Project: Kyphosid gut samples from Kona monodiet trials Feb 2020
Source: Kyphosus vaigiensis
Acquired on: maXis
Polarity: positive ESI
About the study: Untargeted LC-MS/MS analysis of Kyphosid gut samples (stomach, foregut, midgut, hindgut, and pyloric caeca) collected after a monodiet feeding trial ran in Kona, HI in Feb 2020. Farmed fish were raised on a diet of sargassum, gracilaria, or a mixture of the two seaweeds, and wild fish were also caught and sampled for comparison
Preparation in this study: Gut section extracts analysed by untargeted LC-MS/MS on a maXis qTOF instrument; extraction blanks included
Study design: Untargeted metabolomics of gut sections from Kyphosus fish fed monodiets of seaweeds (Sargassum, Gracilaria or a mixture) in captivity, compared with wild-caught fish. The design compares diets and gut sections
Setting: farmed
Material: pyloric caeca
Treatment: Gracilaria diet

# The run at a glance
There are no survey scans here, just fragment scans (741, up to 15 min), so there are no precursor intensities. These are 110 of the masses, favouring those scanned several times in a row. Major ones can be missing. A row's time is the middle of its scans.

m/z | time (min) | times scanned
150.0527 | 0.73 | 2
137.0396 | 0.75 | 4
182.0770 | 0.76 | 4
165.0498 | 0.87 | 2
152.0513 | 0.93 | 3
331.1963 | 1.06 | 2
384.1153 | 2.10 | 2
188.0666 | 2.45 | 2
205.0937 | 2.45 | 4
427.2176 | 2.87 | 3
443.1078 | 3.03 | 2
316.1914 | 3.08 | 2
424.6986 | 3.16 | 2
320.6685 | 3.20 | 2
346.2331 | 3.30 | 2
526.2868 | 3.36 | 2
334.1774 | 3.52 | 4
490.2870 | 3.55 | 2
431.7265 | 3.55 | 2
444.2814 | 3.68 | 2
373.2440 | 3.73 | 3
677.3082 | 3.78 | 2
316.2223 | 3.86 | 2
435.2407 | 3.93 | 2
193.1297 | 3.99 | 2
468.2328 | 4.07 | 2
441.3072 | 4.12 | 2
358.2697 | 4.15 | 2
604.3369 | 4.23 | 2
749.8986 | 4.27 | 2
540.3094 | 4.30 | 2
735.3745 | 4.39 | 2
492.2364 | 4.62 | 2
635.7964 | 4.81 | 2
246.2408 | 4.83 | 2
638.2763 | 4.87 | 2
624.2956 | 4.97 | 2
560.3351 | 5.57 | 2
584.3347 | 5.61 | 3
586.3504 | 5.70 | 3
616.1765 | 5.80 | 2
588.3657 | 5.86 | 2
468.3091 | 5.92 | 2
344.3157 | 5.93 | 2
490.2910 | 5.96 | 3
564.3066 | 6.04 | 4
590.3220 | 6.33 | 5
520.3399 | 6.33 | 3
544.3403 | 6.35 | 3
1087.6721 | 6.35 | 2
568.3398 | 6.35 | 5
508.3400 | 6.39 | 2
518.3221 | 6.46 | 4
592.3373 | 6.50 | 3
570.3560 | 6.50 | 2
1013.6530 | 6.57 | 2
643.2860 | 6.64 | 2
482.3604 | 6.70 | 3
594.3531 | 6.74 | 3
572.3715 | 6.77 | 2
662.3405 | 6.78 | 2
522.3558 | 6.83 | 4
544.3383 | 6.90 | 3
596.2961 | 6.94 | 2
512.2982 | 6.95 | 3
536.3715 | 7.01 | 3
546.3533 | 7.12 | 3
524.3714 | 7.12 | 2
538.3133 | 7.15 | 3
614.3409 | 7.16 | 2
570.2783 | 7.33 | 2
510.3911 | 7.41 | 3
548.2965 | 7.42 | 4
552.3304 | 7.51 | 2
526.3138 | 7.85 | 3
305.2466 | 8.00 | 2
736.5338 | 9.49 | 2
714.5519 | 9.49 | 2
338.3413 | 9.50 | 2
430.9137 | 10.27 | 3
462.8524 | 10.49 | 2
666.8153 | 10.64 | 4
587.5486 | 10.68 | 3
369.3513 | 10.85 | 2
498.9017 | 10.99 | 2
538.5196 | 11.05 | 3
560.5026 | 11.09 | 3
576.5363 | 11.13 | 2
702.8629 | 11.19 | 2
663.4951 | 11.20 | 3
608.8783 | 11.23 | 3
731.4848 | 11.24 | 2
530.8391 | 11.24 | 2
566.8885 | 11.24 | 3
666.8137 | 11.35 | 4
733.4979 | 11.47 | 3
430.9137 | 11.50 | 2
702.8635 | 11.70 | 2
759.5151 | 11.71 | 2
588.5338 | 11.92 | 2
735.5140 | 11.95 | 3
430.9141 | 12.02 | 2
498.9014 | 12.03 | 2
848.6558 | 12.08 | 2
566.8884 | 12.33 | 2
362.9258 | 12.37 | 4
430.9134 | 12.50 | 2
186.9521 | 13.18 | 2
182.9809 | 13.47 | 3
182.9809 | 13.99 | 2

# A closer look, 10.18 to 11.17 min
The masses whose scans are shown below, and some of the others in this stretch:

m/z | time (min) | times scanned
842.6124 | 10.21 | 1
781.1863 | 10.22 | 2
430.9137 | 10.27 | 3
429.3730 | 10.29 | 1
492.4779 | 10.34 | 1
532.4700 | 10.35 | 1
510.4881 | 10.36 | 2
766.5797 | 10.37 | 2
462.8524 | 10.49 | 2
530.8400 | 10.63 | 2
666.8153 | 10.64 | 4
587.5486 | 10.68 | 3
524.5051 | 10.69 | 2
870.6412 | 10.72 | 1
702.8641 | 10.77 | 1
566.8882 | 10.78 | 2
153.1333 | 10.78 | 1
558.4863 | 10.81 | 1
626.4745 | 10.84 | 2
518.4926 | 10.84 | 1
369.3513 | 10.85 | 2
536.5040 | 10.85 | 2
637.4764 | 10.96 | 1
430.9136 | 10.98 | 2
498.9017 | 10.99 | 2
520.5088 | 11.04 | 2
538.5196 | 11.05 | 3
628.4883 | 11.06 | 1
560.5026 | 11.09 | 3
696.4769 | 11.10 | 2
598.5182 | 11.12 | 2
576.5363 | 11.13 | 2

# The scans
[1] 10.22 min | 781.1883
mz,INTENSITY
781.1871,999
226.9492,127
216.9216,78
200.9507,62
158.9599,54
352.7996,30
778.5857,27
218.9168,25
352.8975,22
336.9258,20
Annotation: Likely siloxane background ion. This scan alone may not settle the call.

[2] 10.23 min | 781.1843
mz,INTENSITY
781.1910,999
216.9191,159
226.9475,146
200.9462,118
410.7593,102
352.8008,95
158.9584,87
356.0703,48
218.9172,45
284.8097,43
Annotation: Likely siloxane background ion. This scan alone may not settle the call.

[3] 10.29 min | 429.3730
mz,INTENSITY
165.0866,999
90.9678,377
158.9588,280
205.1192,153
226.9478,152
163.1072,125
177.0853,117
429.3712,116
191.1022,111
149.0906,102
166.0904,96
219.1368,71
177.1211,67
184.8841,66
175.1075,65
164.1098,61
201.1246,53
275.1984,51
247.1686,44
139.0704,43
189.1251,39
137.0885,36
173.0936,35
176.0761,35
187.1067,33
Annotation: Tentative composition C29H49O2+. Much of the strong signal is not assigned to this ion.

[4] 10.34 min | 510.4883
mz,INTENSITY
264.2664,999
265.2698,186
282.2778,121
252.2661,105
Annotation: [M+H]+ of Cer 18:1;O2/14:0, C32H63NO3 (rule-based lipid annotation).
Assigned peaks: 282.2778 C18H36NO+

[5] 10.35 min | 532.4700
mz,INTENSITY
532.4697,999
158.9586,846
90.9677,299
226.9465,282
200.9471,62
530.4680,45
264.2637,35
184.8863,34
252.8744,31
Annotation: Comes out with scan 4, and together they fit one molecule, C32H63NO3, as [M+H]+ there and [M+Na]+ here. So this ion is probably C32H63NNaO3+.

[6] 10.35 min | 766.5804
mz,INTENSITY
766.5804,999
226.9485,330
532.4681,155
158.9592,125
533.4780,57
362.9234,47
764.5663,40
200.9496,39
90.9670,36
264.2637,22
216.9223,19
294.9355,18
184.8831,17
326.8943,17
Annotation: Ion formula C42H81NNaO9+; adduct and structure open. Another ion of the same compound would help confirm this.

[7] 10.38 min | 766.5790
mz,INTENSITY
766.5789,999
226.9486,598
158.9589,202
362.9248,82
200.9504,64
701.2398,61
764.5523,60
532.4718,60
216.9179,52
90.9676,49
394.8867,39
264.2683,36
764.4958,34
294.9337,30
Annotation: Ion formula C42H81NNaO9+; adduct and structure open. Another ion of the same compound would help confirm this.

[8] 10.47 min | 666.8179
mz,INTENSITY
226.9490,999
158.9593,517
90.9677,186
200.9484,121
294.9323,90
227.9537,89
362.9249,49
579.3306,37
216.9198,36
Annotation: Likely inorganic or metal-containing ion.

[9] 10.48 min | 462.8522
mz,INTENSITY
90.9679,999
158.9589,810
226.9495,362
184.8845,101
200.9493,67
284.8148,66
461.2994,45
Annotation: Likely inorganic or metal-containing ion.

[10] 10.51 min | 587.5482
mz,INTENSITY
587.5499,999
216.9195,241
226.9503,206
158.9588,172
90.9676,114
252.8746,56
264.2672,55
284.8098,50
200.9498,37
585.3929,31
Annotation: Likely inorganic or metal-containing ion.

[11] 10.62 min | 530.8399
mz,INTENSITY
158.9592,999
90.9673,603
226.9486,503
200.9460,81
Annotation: Likely inorganic or metal-containing ion.

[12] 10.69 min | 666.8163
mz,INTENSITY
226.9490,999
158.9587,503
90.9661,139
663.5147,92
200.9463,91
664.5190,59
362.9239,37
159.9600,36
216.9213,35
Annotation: Likely inorganic or metal-containing ion.

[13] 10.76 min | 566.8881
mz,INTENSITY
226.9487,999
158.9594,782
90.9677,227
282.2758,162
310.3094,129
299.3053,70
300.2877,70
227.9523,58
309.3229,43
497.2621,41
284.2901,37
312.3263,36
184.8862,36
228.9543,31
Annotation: Likely salt cluster ion.

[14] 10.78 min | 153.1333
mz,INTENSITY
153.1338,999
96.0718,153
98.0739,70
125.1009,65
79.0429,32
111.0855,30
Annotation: Neutral losses: C2H4 to 125.1009, C3H6 to 111.0855.

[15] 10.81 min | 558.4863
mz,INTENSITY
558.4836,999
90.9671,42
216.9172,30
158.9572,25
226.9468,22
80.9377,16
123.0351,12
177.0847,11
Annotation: Ion formula C34H65NNaO3+; adduct and structure open. Another ion of the same compound would help confirm this.

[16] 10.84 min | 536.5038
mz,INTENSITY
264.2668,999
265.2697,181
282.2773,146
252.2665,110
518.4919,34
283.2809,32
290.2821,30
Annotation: Fragments are those of a ceramide. Mass fits Cer 18:1;O2/16:1, C34H65NO3, as [M+H]+. Double-bond positions are not determined.

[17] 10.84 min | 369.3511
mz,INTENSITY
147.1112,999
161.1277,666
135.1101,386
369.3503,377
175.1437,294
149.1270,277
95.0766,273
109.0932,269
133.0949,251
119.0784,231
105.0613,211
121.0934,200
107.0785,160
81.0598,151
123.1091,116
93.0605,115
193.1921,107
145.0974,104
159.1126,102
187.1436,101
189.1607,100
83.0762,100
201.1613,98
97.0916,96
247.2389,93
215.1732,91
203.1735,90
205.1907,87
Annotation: Tentative composition C27H45+. Much of the strong signal is not assigned to this ion.

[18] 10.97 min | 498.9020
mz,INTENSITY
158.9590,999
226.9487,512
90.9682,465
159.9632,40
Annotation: Likely salt cluster ion.

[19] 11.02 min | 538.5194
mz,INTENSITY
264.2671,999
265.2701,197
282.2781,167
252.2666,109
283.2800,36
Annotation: Cer 18:1;O2/16:0, C34H67NO3, [M+H]+; ceramide by its class-specific fragments.
Assigned peaks: 282.2781 C18H36NO+

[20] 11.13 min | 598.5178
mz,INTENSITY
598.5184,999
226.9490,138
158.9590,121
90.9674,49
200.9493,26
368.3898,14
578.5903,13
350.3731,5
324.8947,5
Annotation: Likely inorganic or metal-containing ion.

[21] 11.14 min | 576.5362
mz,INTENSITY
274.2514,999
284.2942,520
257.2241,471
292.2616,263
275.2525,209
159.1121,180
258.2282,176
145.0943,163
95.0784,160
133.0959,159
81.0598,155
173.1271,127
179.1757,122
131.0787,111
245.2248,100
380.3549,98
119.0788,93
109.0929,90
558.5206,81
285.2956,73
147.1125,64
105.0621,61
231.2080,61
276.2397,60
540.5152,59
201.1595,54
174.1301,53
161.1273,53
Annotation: Tentatively the lipid Cer 37:3;O2 (C37H69NO3, [M+H]+).

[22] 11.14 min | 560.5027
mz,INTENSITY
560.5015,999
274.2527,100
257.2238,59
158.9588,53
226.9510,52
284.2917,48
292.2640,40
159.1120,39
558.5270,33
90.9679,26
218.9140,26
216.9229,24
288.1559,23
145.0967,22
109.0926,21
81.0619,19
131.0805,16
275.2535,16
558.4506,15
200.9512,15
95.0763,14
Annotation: Appears at about the same time as scan 19, and the two masses fit one molecule, C34H67NO3, as [M+H]+ there and [M+Na]+ here. So this ion is probably C34H67NNaO3+.

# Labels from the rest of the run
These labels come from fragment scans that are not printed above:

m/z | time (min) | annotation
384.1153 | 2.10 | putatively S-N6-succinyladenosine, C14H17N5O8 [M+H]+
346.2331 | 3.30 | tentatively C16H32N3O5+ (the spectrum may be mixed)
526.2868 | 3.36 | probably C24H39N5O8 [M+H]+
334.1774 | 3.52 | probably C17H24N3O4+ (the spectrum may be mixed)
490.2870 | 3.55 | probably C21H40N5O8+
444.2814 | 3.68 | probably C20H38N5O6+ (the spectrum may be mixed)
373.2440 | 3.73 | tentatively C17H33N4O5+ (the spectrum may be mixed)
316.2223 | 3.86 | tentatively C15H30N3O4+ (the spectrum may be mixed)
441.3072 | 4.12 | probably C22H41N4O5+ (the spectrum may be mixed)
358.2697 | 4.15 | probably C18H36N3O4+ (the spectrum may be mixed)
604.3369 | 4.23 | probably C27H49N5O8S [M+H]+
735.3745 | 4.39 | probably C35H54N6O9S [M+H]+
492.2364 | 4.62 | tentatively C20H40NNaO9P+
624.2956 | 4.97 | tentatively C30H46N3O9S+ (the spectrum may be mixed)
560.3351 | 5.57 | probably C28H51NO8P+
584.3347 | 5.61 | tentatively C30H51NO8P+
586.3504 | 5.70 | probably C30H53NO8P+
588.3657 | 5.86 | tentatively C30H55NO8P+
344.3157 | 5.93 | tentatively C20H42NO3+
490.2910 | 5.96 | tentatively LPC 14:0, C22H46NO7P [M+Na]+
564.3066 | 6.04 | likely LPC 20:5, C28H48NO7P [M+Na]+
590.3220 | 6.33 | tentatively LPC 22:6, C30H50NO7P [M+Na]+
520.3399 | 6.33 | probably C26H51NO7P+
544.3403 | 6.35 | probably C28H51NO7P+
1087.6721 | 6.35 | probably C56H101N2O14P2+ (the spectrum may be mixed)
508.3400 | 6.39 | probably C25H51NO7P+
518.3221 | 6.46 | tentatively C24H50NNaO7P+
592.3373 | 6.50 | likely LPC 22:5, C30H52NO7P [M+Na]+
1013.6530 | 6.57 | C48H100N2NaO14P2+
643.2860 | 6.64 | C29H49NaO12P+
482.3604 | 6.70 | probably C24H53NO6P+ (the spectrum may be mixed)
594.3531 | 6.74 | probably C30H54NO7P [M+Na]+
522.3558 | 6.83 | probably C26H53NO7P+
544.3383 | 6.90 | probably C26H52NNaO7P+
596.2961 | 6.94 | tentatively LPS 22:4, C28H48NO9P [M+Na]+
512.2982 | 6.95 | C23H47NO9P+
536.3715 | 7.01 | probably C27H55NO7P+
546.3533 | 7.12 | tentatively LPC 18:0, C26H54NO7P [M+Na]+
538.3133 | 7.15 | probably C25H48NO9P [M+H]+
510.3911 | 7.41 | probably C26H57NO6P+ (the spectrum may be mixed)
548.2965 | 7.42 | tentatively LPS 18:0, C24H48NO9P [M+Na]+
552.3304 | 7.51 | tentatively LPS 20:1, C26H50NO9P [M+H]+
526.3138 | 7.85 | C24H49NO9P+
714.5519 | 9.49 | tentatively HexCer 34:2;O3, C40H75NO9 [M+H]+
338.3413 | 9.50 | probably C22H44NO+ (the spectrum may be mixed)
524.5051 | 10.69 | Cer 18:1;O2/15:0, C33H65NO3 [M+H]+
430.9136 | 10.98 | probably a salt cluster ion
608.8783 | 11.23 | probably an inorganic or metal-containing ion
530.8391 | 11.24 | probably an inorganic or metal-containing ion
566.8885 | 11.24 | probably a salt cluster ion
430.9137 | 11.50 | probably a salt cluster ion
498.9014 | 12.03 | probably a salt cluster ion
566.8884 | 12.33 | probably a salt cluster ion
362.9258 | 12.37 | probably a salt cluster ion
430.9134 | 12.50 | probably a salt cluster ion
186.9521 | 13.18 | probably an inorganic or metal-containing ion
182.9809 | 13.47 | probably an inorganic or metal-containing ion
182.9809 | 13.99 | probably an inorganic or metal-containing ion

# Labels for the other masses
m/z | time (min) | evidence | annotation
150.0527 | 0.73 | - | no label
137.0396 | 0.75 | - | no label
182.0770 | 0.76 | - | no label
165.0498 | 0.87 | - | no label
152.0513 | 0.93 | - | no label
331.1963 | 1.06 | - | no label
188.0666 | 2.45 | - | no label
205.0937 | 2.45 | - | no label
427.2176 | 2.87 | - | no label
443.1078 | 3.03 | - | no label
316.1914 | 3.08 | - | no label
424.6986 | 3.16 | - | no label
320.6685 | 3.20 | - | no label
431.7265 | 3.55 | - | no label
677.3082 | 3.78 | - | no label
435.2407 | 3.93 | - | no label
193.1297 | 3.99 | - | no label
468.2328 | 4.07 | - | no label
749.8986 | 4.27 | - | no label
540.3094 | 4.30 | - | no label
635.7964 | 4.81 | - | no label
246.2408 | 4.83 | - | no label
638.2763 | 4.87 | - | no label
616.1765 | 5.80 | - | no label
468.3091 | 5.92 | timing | probably [M+H]+ of the molecule that gives 490.2910 (tentatively LPC 14:0)
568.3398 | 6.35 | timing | probably [M+H]+ of the molecule that gives 590.3220 (tentatively LPC 22:6)
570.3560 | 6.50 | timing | probably [M+H]+ of the molecule that gives 592.3373 (likely LPC 22:5)
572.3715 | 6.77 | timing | probably [M+H]+ of the molecule that gives 594.3531 (C30H54NO7P)
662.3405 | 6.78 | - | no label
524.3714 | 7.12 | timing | probably [M+H]+ of the molecule that gives 546.3533 (tentatively LPC 18:0)
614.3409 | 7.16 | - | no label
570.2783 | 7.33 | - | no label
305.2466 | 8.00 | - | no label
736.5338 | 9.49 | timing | probably [M+Na]+ of the molecule that gives 714.5519 (tentatively HexCer 34:2;O3)
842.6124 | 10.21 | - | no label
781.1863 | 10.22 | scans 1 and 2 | probably a siloxane background ion
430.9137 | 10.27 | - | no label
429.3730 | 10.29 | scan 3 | tentatively C29H49O2+ (the spectrum may be mixed)
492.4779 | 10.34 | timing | probably [M+H-H2O]+ of the molecule that gives 510.4881 (Cer 18:1;O2/14:0)
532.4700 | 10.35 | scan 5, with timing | probably [M+Na]+ of the molecule that gives 510.4881 (Cer 18:1;O2/14:0)
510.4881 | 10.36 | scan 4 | Cer 18:1;O2/14:0, C32H63NO3 [M+H]+
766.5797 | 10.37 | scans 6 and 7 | probably C42H81NNaO9+
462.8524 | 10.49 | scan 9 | probably an inorganic or metal-containing ion
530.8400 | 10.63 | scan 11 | probably an inorganic or metal-containing ion
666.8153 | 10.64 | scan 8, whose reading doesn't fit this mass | no label
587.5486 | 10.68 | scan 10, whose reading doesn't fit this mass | no label
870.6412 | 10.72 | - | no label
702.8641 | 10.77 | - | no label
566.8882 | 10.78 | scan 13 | probably a salt cluster ion
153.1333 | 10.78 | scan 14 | no label
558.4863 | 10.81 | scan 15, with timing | probably [M+Na]+ of the molecule that gives 536.5040 (Cer 18:1;O2/16:1)
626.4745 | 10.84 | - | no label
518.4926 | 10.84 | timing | probably [M+H-H2O]+ of the molecule that gives 536.5040 (Cer 18:1;O2/16:1)
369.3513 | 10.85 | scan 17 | tentatively C27H45+ (the spectrum may be mixed)
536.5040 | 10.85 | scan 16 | Cer 18:1;O2/16:1, C34H65NO3 [M+H]+
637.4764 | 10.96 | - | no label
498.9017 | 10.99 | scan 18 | probably a salt cluster ion
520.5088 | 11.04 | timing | probably [M+H-H2O]+ of the molecule that gives 538.5196 (Cer 18:1;O2/16:0)
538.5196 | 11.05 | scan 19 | Cer 18:1;O2/16:0, C34H67NO3 [M+H]+
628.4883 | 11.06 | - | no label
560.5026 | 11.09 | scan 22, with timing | probably [M+Na]+ of the molecule that gives 538.5196 (Cer 18:1;O2/16:0)
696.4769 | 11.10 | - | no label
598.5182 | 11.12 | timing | probably [M+Na]+ of the molecule that gives 576.5363 (tentatively Cer 37:3;O2)
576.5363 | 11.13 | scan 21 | tentatively Cer 37:3;O2, C37H69NO3 [M+H]+
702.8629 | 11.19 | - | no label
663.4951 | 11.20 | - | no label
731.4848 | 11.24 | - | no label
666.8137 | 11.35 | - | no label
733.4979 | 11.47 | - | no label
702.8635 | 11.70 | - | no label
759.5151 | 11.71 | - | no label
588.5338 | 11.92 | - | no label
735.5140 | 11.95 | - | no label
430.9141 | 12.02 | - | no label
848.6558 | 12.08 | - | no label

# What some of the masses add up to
- At 5.96 min, 2 masses probably come from one molecule, tentatively LPC 14:0 (C22H46NO7P): 490.2910 [M+Na]+ and 468.3091 [M+H]+.
- At 6.33 min, 2 masses probably come from one molecule, tentatively LPC 22:6 (C30H50NO7P): 590.3220 [M+Na]+ and 568.3398 [M+H]+.
- At 6.50 min, 2 masses probably come from one molecule, likely LPC 22:5 (C30H52NO7P): 592.3373 [M+Na]+ and 570.3560 [M+H]+.
- At 6.74 min, 2 masses probably come from one molecule, C30H54NO7P: 594.3531 [M+Na]+ and 572.3715 [M+H]+.
- At 7.12 min, 2 masses probably come from one molecule, tentatively LPC 18:0 (C26H54NO7P): 546.3533 [M+Na]+ and 524.3714 [M+H]+.
- At 9.49 min, 2 masses probably come from one molecule, tentatively HexCer 34:2;O3 (C40H75NO9): 714.5519 [M+H]+ and 736.5338 [M+Na]+.
- At 10.36 min, 3 masses probably come from one molecule, Cer 18:1;O2/14:0 (C32H63NO3): 510.4881 [M+H]+, 532.4700 [M+Na]+ and 492.4779 [M+H-H2O]+.
- At 10.85 min, 3 masses probably come from one molecule, Cer 18:1;O2/16:1 (C34H65NO3): 536.5040 [M+H]+, 558.4863 [M+Na]+ and 518.4926 [M+H-H2O]+.
- At 11.05 min, 3 masses probably come from one molecule, Cer 18:1;O2/16:0 (C34H67NO3): 538.5196 [M+H]+, 560.5026 [M+Na]+ and 520.5088 [M+H-H2O]+.
- At 11.13 min, 2 masses probably come from one molecule, tentatively Cer 37:3;O2 (C37H69NO3): 576.5363 [M+H]+ and 598.5182 [M+Na]+.